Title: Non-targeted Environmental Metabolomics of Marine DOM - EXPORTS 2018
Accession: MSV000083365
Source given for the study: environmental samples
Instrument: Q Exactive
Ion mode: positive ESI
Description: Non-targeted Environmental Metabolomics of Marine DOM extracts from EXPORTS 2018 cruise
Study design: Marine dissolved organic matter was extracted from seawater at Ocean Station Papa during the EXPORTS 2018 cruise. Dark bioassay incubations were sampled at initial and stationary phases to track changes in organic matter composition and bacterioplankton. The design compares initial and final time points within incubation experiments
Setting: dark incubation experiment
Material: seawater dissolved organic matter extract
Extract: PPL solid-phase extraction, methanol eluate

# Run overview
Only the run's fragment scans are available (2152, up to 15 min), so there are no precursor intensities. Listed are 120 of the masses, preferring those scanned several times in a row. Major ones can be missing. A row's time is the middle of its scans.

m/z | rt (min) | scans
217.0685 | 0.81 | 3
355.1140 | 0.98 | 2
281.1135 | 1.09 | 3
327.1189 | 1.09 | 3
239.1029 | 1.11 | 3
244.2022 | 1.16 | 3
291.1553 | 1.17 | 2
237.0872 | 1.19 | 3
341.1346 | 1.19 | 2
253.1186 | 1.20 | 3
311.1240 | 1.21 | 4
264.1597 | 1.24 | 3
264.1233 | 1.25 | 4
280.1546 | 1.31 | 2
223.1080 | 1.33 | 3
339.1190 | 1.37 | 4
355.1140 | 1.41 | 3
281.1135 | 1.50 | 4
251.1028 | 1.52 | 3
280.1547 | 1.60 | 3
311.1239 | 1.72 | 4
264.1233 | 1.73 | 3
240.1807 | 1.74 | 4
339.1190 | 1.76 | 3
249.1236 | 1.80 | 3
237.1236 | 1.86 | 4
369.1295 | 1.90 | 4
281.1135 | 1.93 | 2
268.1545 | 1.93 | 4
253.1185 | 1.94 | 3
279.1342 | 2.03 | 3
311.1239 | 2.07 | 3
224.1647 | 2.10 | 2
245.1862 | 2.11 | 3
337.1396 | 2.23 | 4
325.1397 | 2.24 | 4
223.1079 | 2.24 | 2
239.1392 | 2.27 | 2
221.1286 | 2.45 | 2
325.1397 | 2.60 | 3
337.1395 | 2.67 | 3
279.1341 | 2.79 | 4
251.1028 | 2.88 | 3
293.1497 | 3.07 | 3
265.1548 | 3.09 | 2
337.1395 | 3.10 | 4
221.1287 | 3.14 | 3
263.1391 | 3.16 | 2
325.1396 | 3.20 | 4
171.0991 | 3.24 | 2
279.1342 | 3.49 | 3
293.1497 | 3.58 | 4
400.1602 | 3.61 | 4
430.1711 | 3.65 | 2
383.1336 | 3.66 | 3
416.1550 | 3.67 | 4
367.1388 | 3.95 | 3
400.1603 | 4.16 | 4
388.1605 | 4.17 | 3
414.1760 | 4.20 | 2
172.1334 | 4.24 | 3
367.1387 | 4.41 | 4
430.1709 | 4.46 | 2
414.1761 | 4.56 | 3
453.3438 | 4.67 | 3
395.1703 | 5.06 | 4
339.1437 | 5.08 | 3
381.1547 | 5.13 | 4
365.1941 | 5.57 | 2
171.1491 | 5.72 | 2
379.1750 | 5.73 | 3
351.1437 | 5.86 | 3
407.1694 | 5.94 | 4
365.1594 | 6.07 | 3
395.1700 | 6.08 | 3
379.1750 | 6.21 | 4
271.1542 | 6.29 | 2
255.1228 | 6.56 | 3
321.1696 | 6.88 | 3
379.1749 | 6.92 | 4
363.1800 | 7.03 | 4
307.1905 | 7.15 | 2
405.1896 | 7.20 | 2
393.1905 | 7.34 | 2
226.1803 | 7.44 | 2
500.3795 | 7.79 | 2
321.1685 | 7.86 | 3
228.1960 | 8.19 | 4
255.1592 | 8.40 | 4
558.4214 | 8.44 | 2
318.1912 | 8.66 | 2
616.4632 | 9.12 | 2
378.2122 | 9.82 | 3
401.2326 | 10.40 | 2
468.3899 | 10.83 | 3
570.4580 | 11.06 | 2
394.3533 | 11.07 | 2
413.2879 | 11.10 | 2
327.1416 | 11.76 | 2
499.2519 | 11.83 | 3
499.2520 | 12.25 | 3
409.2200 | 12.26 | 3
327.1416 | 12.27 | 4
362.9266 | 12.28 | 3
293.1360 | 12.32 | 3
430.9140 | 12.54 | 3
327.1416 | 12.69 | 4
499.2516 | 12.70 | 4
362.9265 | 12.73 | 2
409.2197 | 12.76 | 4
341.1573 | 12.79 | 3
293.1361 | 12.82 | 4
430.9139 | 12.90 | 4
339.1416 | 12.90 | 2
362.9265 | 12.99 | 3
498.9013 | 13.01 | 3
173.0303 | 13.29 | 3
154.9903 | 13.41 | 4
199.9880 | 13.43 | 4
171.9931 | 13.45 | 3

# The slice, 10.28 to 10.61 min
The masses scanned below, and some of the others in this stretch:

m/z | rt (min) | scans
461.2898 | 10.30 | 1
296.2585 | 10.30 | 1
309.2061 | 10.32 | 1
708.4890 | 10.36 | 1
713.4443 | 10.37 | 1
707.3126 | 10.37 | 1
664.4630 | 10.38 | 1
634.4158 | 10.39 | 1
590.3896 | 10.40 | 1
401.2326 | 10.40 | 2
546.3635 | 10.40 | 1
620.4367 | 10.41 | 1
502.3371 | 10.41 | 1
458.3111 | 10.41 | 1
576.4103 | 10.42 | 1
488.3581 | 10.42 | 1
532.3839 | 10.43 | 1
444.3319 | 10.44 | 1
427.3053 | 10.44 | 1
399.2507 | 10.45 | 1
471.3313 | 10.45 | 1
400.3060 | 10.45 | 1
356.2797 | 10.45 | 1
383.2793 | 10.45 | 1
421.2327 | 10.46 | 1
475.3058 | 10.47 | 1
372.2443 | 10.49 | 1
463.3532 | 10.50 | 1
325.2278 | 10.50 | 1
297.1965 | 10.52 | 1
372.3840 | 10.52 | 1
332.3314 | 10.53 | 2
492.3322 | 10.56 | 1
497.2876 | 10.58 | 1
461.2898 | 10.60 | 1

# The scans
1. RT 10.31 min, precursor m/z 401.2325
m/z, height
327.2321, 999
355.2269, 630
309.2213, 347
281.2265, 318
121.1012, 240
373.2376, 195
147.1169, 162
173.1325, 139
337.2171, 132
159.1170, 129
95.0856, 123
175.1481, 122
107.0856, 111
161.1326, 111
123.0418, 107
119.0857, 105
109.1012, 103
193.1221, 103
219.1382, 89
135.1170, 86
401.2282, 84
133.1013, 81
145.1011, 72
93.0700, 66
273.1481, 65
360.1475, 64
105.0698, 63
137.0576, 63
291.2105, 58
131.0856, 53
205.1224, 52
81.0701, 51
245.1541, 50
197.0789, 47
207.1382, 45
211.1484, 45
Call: Composition C24H33O5+; not identified further.
Fragment ions: 401.2282 = C24H33O5+ precursor; 373.2376 = C23H33O4+ (loss of CO); 355.2269 = C23H31O3+ (loss of CH2O2); 337.2171 = C23H29O2+ (loss of CH2O2 + H2O); 327.2321 = C22H31O2+ (loss of C2H2O3); 309.2213 = C22H29O+ (loss of C2H4O4); 291.2105 = C22H27+; 281.2265 = C21H29+; 273.1481 = C17H21O3+; 245.1541 = C16H21O2+; 219.1382 = C14H19O2+; 211.1484 = C16H19+; 207.1382 = C13H19O2+; 205.1224 = C13H17O2+; 193.1221 = C12H17O2+; 175.1481 = C13H19+; 173.1325 = C13H17+; 161.1326 = C12H17+; 159.1170 = C12H15+; 147.1169 = C11H15+; 145.1011 = C11H13+; 135.1170 = C10H15+; 133.1013 = C10H13+; 131.0856 = C10H11+; 121.1012 = C9H13+; 119.0857 = C9H11+; 109.1012 = C8H13+; 107.0856 = C8H11+; 105.0698 = C8H9+; 95.0856 = C7H11+; 93.0700 = C7H9+; 81.0701 = C6H9+

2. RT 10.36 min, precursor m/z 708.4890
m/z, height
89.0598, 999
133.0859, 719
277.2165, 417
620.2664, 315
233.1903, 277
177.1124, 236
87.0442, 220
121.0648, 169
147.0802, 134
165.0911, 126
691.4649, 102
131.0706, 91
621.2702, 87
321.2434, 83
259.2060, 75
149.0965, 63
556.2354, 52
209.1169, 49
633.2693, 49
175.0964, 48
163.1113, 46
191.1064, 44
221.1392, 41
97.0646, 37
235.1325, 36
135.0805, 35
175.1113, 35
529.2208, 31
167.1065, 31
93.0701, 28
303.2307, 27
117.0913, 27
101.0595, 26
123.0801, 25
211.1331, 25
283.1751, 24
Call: [M+NH4]+ of C36H66O12; best candidate, uncertain: Octoxynol-11, CC(C)(C)CC(C)(C)c1ccc(OCCOCCOCCOCCOCCOCCOCCOCCOCCOCCOCCO)cc1.
Fragment ions: 691.4649 = C36H67O12+ (loss of NH3); 321.2434 = C20H33O3+; 277.2165 = C18H29O2+; 259.2060 = C18H27O+; 233.1903 = C16H25O+; 221.1392 = C10H21O5+; 209.1169 = C12H17O3+; 191.1064 = C12H15O2+; 177.1124 = C8H17O4+; 175.0964 = C8H15O4+; 165.0911 = C10H13O2+; 163.1113 = C11H15O+; 149.0965 = C10H13O+; 147.0802 = C10H11O+; 133.0859 = C6H13O3+; 131.0706 = C6H11O3+; 121.0648 = C8H9O+; 89.0598 = C4H9O2+; 87.0442 = C4H7O2+
Ranked candidates for C36H66O12 [M+NH4]+: Octoxynol-11, CC(C)(C)CC(C)(C)c1ccc(OCCOCCOCCOCCOCCOCCOCCOCCOCCOCCOCCO)cc1, p=0.57; CCCCCCCCc1ccc(OCCOCCOCCOCCOCCOCCOCCOCCOCCOCCOCCO)cc1, p=0.08; other, p=0.35

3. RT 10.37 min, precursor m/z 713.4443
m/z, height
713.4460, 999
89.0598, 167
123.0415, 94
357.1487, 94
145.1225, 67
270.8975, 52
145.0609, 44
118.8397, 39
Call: Comes out with scan 2, and the two masses fit one molecule, C36H66O12, as [M+NH4]+ there and [M+Na]+ here. [M+Na]+ of C36H66O12; best candidate, uncertain: Octoxynol-11, CC(C)(C)CC(C)(C)c1ccc(OCCOCCOCCOCCOCCOCCOCCOCCOCCOCCOCCO)cc1. Another ion of the same compound would help confirm this.
Fragment ions: 713.4460 = C36H66NaO12+ precursor; 145.1225 = C8H17O2+; 123.0415 = C5H8NaO2+; 89.0598 = C4H9O2+

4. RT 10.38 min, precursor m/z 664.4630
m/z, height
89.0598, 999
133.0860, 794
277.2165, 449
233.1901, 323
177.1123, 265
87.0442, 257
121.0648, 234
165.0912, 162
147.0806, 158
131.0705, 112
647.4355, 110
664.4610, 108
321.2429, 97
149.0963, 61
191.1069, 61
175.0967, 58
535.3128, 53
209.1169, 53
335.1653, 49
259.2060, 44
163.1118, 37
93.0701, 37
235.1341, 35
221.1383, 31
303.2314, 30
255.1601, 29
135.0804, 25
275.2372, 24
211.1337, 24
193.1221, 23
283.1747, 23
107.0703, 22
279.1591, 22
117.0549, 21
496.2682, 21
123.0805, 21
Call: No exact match. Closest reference: Nonoxynol-9, CCCCCCCCCc1ccc(OCCOCCOCCOCCOCCOCCOCCOCCOCCO)cc1 ([M+NH4]+ 634.4525), shifted by +30.0106 (+CH2O). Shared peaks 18, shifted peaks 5. Ion C34H66NO11+, neutral C34H62O11. The scaffold is a hypothesis.
Fragment ions: 664.4610 = C34H66NO11+ precursor; 647.4355 = C34H63O11+ (loss of NH3); 321.2429 = C20H33O3+; 303.2314 = C20H31O2+; 277.2165 = C18H29O2+; 221.1383 = C10H21O5+; 211.1337 = C12H19O3+; 209.1169 = C12H17O3+; 193.1221 = C12H17O2+; 191.1069 = C12H15O2+; 177.1123 = C8H17O4+; 175.0967 = C8H15O4+; 165.0912 = C10H13O2+; 163.1118 = C11H15O+; 149.0963 = C10H13O+; 147.0806 = C10H11O+; 135.0804 = C9H11O+; 133.0860 = C6H13O3+; 131.0705 = C6H11O3+; 123.0805 = C8H11O+; 121.0648 = C8H9O+; 117.0549 = C5H9O3+; 107.0703 = C4H11O3+; 93.0701 = C7H9+; 89.0598 = C4H9O2+; 87.0442 = C4H7O2+

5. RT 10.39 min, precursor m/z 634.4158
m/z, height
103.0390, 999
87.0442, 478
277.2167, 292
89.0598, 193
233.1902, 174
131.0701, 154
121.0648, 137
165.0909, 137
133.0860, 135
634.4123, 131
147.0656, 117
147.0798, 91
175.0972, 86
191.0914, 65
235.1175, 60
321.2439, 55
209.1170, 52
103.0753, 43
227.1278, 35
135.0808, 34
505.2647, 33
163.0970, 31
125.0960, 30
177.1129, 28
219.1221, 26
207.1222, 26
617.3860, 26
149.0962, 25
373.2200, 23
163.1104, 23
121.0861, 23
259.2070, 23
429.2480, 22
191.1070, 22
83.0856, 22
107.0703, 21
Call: C32H60NO11+; most likely C32H56O11 as [M+NH4]+. No structure assigned. Class: Benzene and substituted derivatives.
Fragment ions: 634.4123 = C32H60NO11+ precursor; 277.2167 = C18H29O2+; 235.1175 = C10H19O6+; 233.1902 = C16H25O+; 209.1170 = C12H17O3+; 191.0914 = C8H15O5+; 175.0972 = C8H15O4+; 165.0909 = C10H13O2+; 147.0798 = C10H11O+; 147.0656 = C6H11O4+; 133.0860 = C6H13O3+; 131.0701 = C6H11O3+; 121.0648 = C8H9O+; 103.0753 = C5H11O2+; 103.0390 = C4H7O3+; 89.0598 = C4H9O2+; 87.0442 = C4H7O2+
Ranked candidates for C32H56O11 [M+NH4]+: CC(C)(C)CC(C)(C)c1ccc(OCCOCCOCCOCCOCCOCCOCCOCCOCC(=O)O)cc1 (in silico), p=0.09; CCCCCCCCc1ccccc1OCCOCCOCCOCCOCCOCCOCCOCCOCC(=O)O, p=0.06; CCCCCCCCc1ccc(OCCOCCOCCOCCOCCOCCOCCOCCOCC(=O)O)cc1, p=0.03; other, p=0.82

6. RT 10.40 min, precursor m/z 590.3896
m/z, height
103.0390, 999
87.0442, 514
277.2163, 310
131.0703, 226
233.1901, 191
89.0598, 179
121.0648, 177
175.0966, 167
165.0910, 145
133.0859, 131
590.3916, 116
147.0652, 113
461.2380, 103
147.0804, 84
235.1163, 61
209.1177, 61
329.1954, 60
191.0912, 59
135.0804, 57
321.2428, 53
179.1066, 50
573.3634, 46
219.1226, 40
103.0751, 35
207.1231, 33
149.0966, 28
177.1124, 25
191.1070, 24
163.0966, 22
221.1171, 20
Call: C30H56NO10+; most likely C30H52O10 as [M+NH4]+. No structure assigned. Class: Benzene and substituted derivatives.
Fragment ions: 590.3916 = C30H56NO10+ precursor; 573.3634 = C30H53O10+ (loss of NH3); 461.2380 = C22H37O10+; 329.1954 = C17H29O6+; 321.2428 = C20H33O3+; 277.2163 = C18H29O2+; 233.1901 = C16H25O+; 209.1177 = C12H17O3+; 191.0912 = C8H15O5+; 179.1066 = C11H15O2+; 175.0966 = C8H15O4+; 165.0910 = C10H13O2+; 147.0804 = C10H11O+; 147.0652 = C6H11O4+; 135.0804 = C9H11O+; 133.0859 = C6H13O3+; 131.0703 = C6H11O3+; 121.0648 = C8H9O+; 103.0390 = C4H7O3+; 89.0598 = C4H9O2+; 87.0442 = C4H7O2+
Ranked candidates for C30H52O10 [M+NH4]+: CC(C)(C)CC(C)(C)c1ccc(OCCOCCOCCOCCOCCOCCOCCOCC(=O)O)cc1 (in silico), p=0.18; CCCCCCCCc1ccc(OCCOCCOCCOCCOCCOCCOCCOCC(=O)O)cc1, p=0.07; other, p=0.75

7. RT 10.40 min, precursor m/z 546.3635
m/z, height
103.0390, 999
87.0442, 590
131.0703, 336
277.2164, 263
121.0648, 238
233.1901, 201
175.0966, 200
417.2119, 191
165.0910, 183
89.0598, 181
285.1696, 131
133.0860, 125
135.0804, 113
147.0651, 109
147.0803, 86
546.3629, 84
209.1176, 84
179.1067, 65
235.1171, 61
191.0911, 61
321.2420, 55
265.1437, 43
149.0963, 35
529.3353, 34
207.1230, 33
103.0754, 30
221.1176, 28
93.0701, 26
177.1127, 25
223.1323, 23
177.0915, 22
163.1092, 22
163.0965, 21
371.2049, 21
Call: C28H52NO9+; most likely C28H48O9 as [M+NH4]+. No structure assigned. Class: Benzene and substituted derivatives.
Fragment ions: 546.3629 = C28H52NO9+ precursor; 417.2119 = C20H33O9+; 321.2420 = C20H33O3+; 285.1696 = C15H25O5+; 277.2164 = C18H29O2+; 265.1437 = C15H21O4+; 235.1171 = C10H19O6+; 233.1901 = C16H25O+; 209.1176 = C12H17O3+; 191.0911 = C8H15O5+; 179.1067 = C11H15O2+; 175.0966 = C8H15O4+; 165.0910 = C10H13O2+; 147.0803 = C10H11O+; 147.0651 = C6H11O4+; 135.0804 = C9H11O+; 133.0860 = C6H13O3+; 131.0703 = C6H11O3+; 121.0648 = C8H9O+; 103.0390 = C4H7O3+; 89.0598 = C4H9O2+; 87.0442 = C4H7O2+
Ranked candidates for C28H48O9 [M+NH4]+: CC(C)(C)CC(C)(C)c1ccc(OCCOCCOCCOCCOCCOCCOCC(=O)O)cc1 (in silico), p=0.22; CCCCCCCCc1ccc(OCCOCCOCCOCCOCCOCCOCC(=O)O)cc1, p=0.06; other, p=0.72

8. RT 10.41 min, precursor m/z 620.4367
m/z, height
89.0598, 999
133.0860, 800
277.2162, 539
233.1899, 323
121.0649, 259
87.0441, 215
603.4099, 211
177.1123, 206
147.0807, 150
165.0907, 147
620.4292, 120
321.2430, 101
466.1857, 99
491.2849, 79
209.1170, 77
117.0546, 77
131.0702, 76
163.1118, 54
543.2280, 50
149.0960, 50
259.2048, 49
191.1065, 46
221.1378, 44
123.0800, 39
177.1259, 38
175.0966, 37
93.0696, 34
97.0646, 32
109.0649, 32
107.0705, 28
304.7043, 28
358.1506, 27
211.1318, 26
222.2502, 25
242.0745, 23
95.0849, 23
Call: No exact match. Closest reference: Nonoxynol-9, CCCCCCCCCc1ccc(OCCOCCOCCOCCOCCOCCOCCOCCOCCO)cc1 ([M+NH4]+ 634.4525), shifted by -14.0157 (-CH2). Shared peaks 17, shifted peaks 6. Likely C32H58O10, observed as [M+NH4]+. Probably one CH2 fewer (demethylated form or lower homolog); the site is not known. The formula is firmer than the structure.
Fragment ions: 603.4099 = C32H59O10+ (loss of NH3); 491.2849 = C24H43O10+; 321.2430 = C20H33O3+; 277.2162 = C18H29O2+; 259.2048 = C18H27O+; 233.1899 = C16H25O+; 221.1378 = C10H21O5+; 209.1170 = C12H17O3+; 191.1065 = C12H15O2+; 177.1123 = C8H17O4+; 175.0966 = C8H15O4+; 165.0907 = C10H13O2+; 163.1118 = C11H15O+; 149.0960 = C10H13O+; 147.0807 = C10H11O+; 133.0860 = C6H13O3+; 131.0702 = C6H11O3+; 121.0649 = C8H9O+; 117.0546 = C5H9O3+; 107.0705 = C4H11O3+; 93.0696 = C7H9+; 89.0598 = C4H9O2+; 87.0441 = C4H7O2+

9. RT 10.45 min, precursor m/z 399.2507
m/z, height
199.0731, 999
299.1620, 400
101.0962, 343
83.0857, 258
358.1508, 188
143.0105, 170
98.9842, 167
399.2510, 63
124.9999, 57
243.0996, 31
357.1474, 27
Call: Neutral formula C18H39O7P ([M+H]+); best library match Tri(butoxyethyl)phosphate, SMILES CCCCOCCOP(=O)(OCCOCCCC)OCCOCCCC. (Organic acids and derivatives > Organic phosphoric acids and derivatives).
Fragment ions: 399.2510 = C18H40O7P+ precursor; 299.1620 = C12H28O6P+; 243.0996 = C8H20O6P+; 199.0731 = C6H16O5P+; 143.0105 = C2H8O5P+; 124.9999 = C2H6O4P+; 101.0962 = C6H13O+; 98.9842 = H4O4P+; 83.0857 = C6H11+

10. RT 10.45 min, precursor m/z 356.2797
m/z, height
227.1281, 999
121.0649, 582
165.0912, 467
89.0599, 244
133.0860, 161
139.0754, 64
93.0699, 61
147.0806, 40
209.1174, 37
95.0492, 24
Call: Composition C20H38NO4+; not identified further. Class: Benzene and substituted derivatives.
Fragment ions: 227.1281 = C12H19O4+; 165.0912 = C10H13O2+; 139.0754 = C8H11O2+; 121.0649 = C8H9O+; 93.0699 = C7H9+

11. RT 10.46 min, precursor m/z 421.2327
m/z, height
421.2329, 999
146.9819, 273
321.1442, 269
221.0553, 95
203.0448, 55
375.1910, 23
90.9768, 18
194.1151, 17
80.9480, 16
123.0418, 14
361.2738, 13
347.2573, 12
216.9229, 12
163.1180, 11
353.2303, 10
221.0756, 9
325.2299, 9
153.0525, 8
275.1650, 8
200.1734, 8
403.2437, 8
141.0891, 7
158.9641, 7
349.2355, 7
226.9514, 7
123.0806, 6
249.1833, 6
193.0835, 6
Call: Comes out with scan 9, and together they fit one molecule, C18H39O7P, as [M+H]+ there and [M+Na]+ here. So this ion is probably C18H39NaO7P+.
Fragment ions: 421.2329 = C18H39NaO7P+ precursor; 375.1910 = C16H33NaO6P+ (loss of C2H6O); 321.1442 = C12H27NaO6P+; 221.0553 = C6H15NaO5P+; 203.0448 = C6H13NaO4P+; 146.9819 = C2H5NaO4P+
Ranked candidates for C18H39O7P [M+Na]+: Tri(butoxyethyl)phosphate, CCCCOCCOP(=O)(OCCOCCCC)OCCOCCCC, p=0.17; other, p=0.83

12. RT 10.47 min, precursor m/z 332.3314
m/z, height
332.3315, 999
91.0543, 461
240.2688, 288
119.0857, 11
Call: Benzyl-dimethyl-tetradecylammonium, CCCCCCCCCCCCCC[N+](C)(C)Cc1ccccc1 or a close isomer (C23H42N, [M]+). Class: Benzene and substituted derivatives.
Fragment ions: 332.3315 = C23H42N+ precursor; 240.2688 = C16H34N+ (loss of C7H8); 91.0543 = C7H7+

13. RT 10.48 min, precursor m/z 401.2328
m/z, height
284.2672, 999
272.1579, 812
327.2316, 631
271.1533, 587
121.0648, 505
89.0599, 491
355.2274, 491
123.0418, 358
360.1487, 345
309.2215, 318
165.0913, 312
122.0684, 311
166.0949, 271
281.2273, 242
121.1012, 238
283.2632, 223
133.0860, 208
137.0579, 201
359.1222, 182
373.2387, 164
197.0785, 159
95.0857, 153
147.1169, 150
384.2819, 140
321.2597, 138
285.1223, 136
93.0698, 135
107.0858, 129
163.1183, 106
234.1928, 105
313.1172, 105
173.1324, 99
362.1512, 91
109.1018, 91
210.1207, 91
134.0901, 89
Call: Ion formula probably C24H33O5+.
Fragment ions: 373.2387 = C23H33O4+ (loss of CO); 355.2274 = C23H31O3+ (loss of CH2O2); 327.2316 = C22H31O2+ (loss of C2H2O3); 309.2215 = C22H29O+ (loss of C2H4O4); 281.2273 = C21H29+; 271.1533 = C14H23O5+; 173.1324 = C13H17+; 165.0913 = C10H13O2+; 147.1169 = C11H15+; 121.1012 = C9H13+; 121.0648 = C8H9O+; 109.1018 = C8H13+; 107.0858 = C8H11+; 95.0857 = C7H11+; 93.0698 = C7H9+

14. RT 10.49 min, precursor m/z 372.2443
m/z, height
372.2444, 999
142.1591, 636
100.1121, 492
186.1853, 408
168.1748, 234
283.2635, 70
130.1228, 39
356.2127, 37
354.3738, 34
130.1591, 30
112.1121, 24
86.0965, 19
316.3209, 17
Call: Fragments with one fitting formula: 168.1748 C11H22N+, 142.1591 C9H20N+, 130.1228 C7H16NO+, 100.1121 C6H14N+.

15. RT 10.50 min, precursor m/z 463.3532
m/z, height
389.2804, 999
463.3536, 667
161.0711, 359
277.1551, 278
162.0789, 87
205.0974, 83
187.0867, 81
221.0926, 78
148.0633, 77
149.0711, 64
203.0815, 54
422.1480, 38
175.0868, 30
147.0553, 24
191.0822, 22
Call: Ion formula probably C27H47N2O4+.
Fragment ions: 463.3536 = C27H47N2O4+ precursor; 389.2804 = C23H37N2O3+ (loss of C4H10O); 277.1551 = C15H21N2O3+; 221.0926 = C11H13N2O3+; 205.0974 = C11H13N2O2+; 203.0815 = C11H11N2O2+; 187.0867 = C11H11N2O+; 161.0711 = C9H9N2O+; 149.0711 = C8H9N2O+

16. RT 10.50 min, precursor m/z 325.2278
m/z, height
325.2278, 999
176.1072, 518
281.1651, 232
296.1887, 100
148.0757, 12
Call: Composition C21H29N2O+; not identified further. Class: Benzene and substituted derivatives.
Fragment ions: 325.2278 = C21H29N2O+ precursor; 296.1887 = C19H24N2O+•; 281.1651 = C18H21N2O+ (loss of C3H8); 176.1072 = C11H14NO+

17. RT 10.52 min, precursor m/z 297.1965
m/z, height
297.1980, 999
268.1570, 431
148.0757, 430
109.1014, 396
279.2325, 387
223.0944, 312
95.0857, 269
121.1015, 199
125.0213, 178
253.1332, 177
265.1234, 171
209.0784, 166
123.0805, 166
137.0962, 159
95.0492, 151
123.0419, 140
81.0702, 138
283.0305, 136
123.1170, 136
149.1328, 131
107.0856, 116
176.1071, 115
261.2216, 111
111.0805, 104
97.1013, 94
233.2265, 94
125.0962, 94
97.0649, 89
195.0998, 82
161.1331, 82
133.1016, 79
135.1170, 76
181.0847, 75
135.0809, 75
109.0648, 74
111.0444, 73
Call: Fragments with one fitting formula: 149.1328 C11H17+, 137.0962 C9H13O+, 135.1170 C10H15+, 135.0809 C9H11O+, 133.1016 C10H13+, 125.0962 C8H13O+, 123.1170 C9H15+, 123.0805 C8H11O+, 121.1015 C9H13+, 111.0805 C7H11O+, 109.1014 C8H13+, 109.0648 C7H9O+, 107.0856 C8H11+, 97.1013 C7H13+, 97.0649 C6H9O+, 95.0857 C7H11+, 95.0492 C6H7O+, 81.0702 C6H9+. Tentative formulas, best first: C19H25N2O+ 0.32.

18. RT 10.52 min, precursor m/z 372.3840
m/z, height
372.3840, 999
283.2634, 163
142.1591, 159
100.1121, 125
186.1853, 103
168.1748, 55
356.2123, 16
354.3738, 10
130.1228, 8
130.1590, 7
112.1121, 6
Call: C23H50NO2+; most likely C23H49NO2 as [M+H]+. No structure assigned.
Fragment ions: 372.3840 = C23H50NO2+ precursor; 354.3738 = C23H48NO+ (loss of H2O); 186.1853 = C11H24NO+; 168.1748 = C11H22N+; 142.1591 = C9H20N+; 130.1590 = C8H20N+; 130.1228 = C7H16NO+; 100.1121 = C6H14N+

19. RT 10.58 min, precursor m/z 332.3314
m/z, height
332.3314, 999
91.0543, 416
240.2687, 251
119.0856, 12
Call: Benzyl-dimethyl-tetradecylammonium, CCCCCCCCCCCCCC[N+](C)(C)Cc1ccccc1 or a close isomer (C23H42N, [M]+). Class: Benzene and substituted derivatives.
Fragment ions: 332.3314 = C23H42N+ precursor; 240.2687 = C16H34N+ (loss of C7H8); 91.0543 = C7H7+

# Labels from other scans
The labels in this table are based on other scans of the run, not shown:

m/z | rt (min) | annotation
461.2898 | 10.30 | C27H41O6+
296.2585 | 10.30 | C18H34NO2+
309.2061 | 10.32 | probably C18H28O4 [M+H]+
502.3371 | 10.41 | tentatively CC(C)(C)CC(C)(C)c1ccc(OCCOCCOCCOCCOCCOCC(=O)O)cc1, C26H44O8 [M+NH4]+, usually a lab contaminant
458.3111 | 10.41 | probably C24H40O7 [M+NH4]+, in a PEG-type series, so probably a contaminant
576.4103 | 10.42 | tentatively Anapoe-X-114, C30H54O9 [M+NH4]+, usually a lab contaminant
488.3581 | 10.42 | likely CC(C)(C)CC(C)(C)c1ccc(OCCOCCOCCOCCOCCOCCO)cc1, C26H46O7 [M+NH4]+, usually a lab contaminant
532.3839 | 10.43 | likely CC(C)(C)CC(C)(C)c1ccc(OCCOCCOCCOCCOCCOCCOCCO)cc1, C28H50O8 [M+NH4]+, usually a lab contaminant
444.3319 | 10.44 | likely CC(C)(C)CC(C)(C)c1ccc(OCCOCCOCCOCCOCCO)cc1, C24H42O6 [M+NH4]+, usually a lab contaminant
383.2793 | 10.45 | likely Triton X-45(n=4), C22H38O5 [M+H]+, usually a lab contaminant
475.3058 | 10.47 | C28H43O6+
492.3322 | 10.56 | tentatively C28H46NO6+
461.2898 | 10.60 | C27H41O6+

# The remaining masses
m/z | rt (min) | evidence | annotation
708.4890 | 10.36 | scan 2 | tentatively Octoxynol-11, C36H66O12 [M+NH4]+, usually a lab contaminant
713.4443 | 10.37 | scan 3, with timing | probably [M+Na]+ of the molecule that gives 708.4890 (tentatively Octoxynol-11), usually a lab contaminant
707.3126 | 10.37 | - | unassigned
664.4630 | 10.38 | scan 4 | probably C34H62O11 [M+NH4]+, in a PEG-type series, so probably a contaminant
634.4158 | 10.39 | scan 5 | probably C32H56O11 [M+NH4]+, in a PEG-type series, so probably a contaminant
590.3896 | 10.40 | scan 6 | probably C30H52O10 [M+NH4]+, in a PEG-type series, so probably a contaminant
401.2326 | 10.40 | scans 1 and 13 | C24H33O5+
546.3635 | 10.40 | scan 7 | probably C28H48O9 [M+NH4]+, in a PEG-type series, so probably a contaminant
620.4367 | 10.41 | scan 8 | probably C32H58O10 [M+NH4]+, in a PEG-type series, so probably a contaminant
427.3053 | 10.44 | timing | probably [M+H]+ of the molecule that gives 444.3319 (likely CC(C)(C)CC(C)(C)c1ccc(OCCOCCOCCOCCOCCO)cc1), usually a lab contaminant
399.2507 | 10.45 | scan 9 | putatively Tri(butoxyethyl)phosphate, C18H39O7P [M+H]+, usually a lab contaminant
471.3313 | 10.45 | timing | probably [M+H]+ of the molecule that gives 488.3581 (C26H46O7), usually a lab contaminant
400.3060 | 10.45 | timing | probably [M+NH4]+ of the molecule that gives 383.2793 (likely Triton X-45(n=4)), usually a lab contaminant
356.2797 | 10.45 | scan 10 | C20H38NO4+, in a PEG-type series, so probably a contaminant
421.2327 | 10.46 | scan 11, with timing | probably [M+Na]+ of the molecule that gives 399.2507 (putatively Tri(butoxyethyl)phosphate), usually a lab contaminant
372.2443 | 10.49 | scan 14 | unassigned
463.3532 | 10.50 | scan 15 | tentatively C27H47N2O4+
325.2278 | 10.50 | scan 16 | C21H29N2O+
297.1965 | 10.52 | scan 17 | unassigned
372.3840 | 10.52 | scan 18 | probably C23H49NO2 [M+H]+
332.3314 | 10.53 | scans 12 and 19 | Benzyl-dimethyl-tetradecylammonium or an isomer, C23H42N [M]+, usually a lab contaminant
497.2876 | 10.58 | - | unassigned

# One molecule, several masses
- At 10.36 min, 2 masses probably come from one molecule, tentatively Octoxynol-11 (C36H66O12), usually a lab contaminant: 708.4890 [M+NH4]+ and 713.4443 [M+Na]+.
- At 10.42 min, 2 masses probably come from one molecule, likely CC(C)(C)CC(C)(C)c1ccc(OCCOCCOCCOCCOCCOCCO)cc1 (C26H46O7), usually a lab contaminant: 488.3581 [M+NH4]+ and 471.3313 [M+H]+.
- At 10.44 min, 2 masses probably come from one molecule, likely CC(C)(C)CC(C)(C)c1ccc(OCCOCCOCCOCCOCCO)cc1 (C24H42O6), usually a lab contaminant: 444.3319 [M+NH4]+ and 427.3053 [M+H]+.
- At 10.45 min, 2 masses probably come from one molecule, putatively Tri(butoxyethyl)phosphate (C18H39O7P), usually a lab contaminant: 399.2507 [M+H]+ and 421.2327 [M+Na]+.
- At 10.45 min, 2 masses probably come from one molecule, likely Triton X-45(n=4) (C22H38O5), usually a lab contaminant: 383.2793 [M+H]+ and 400.3060 [M+NH4]+.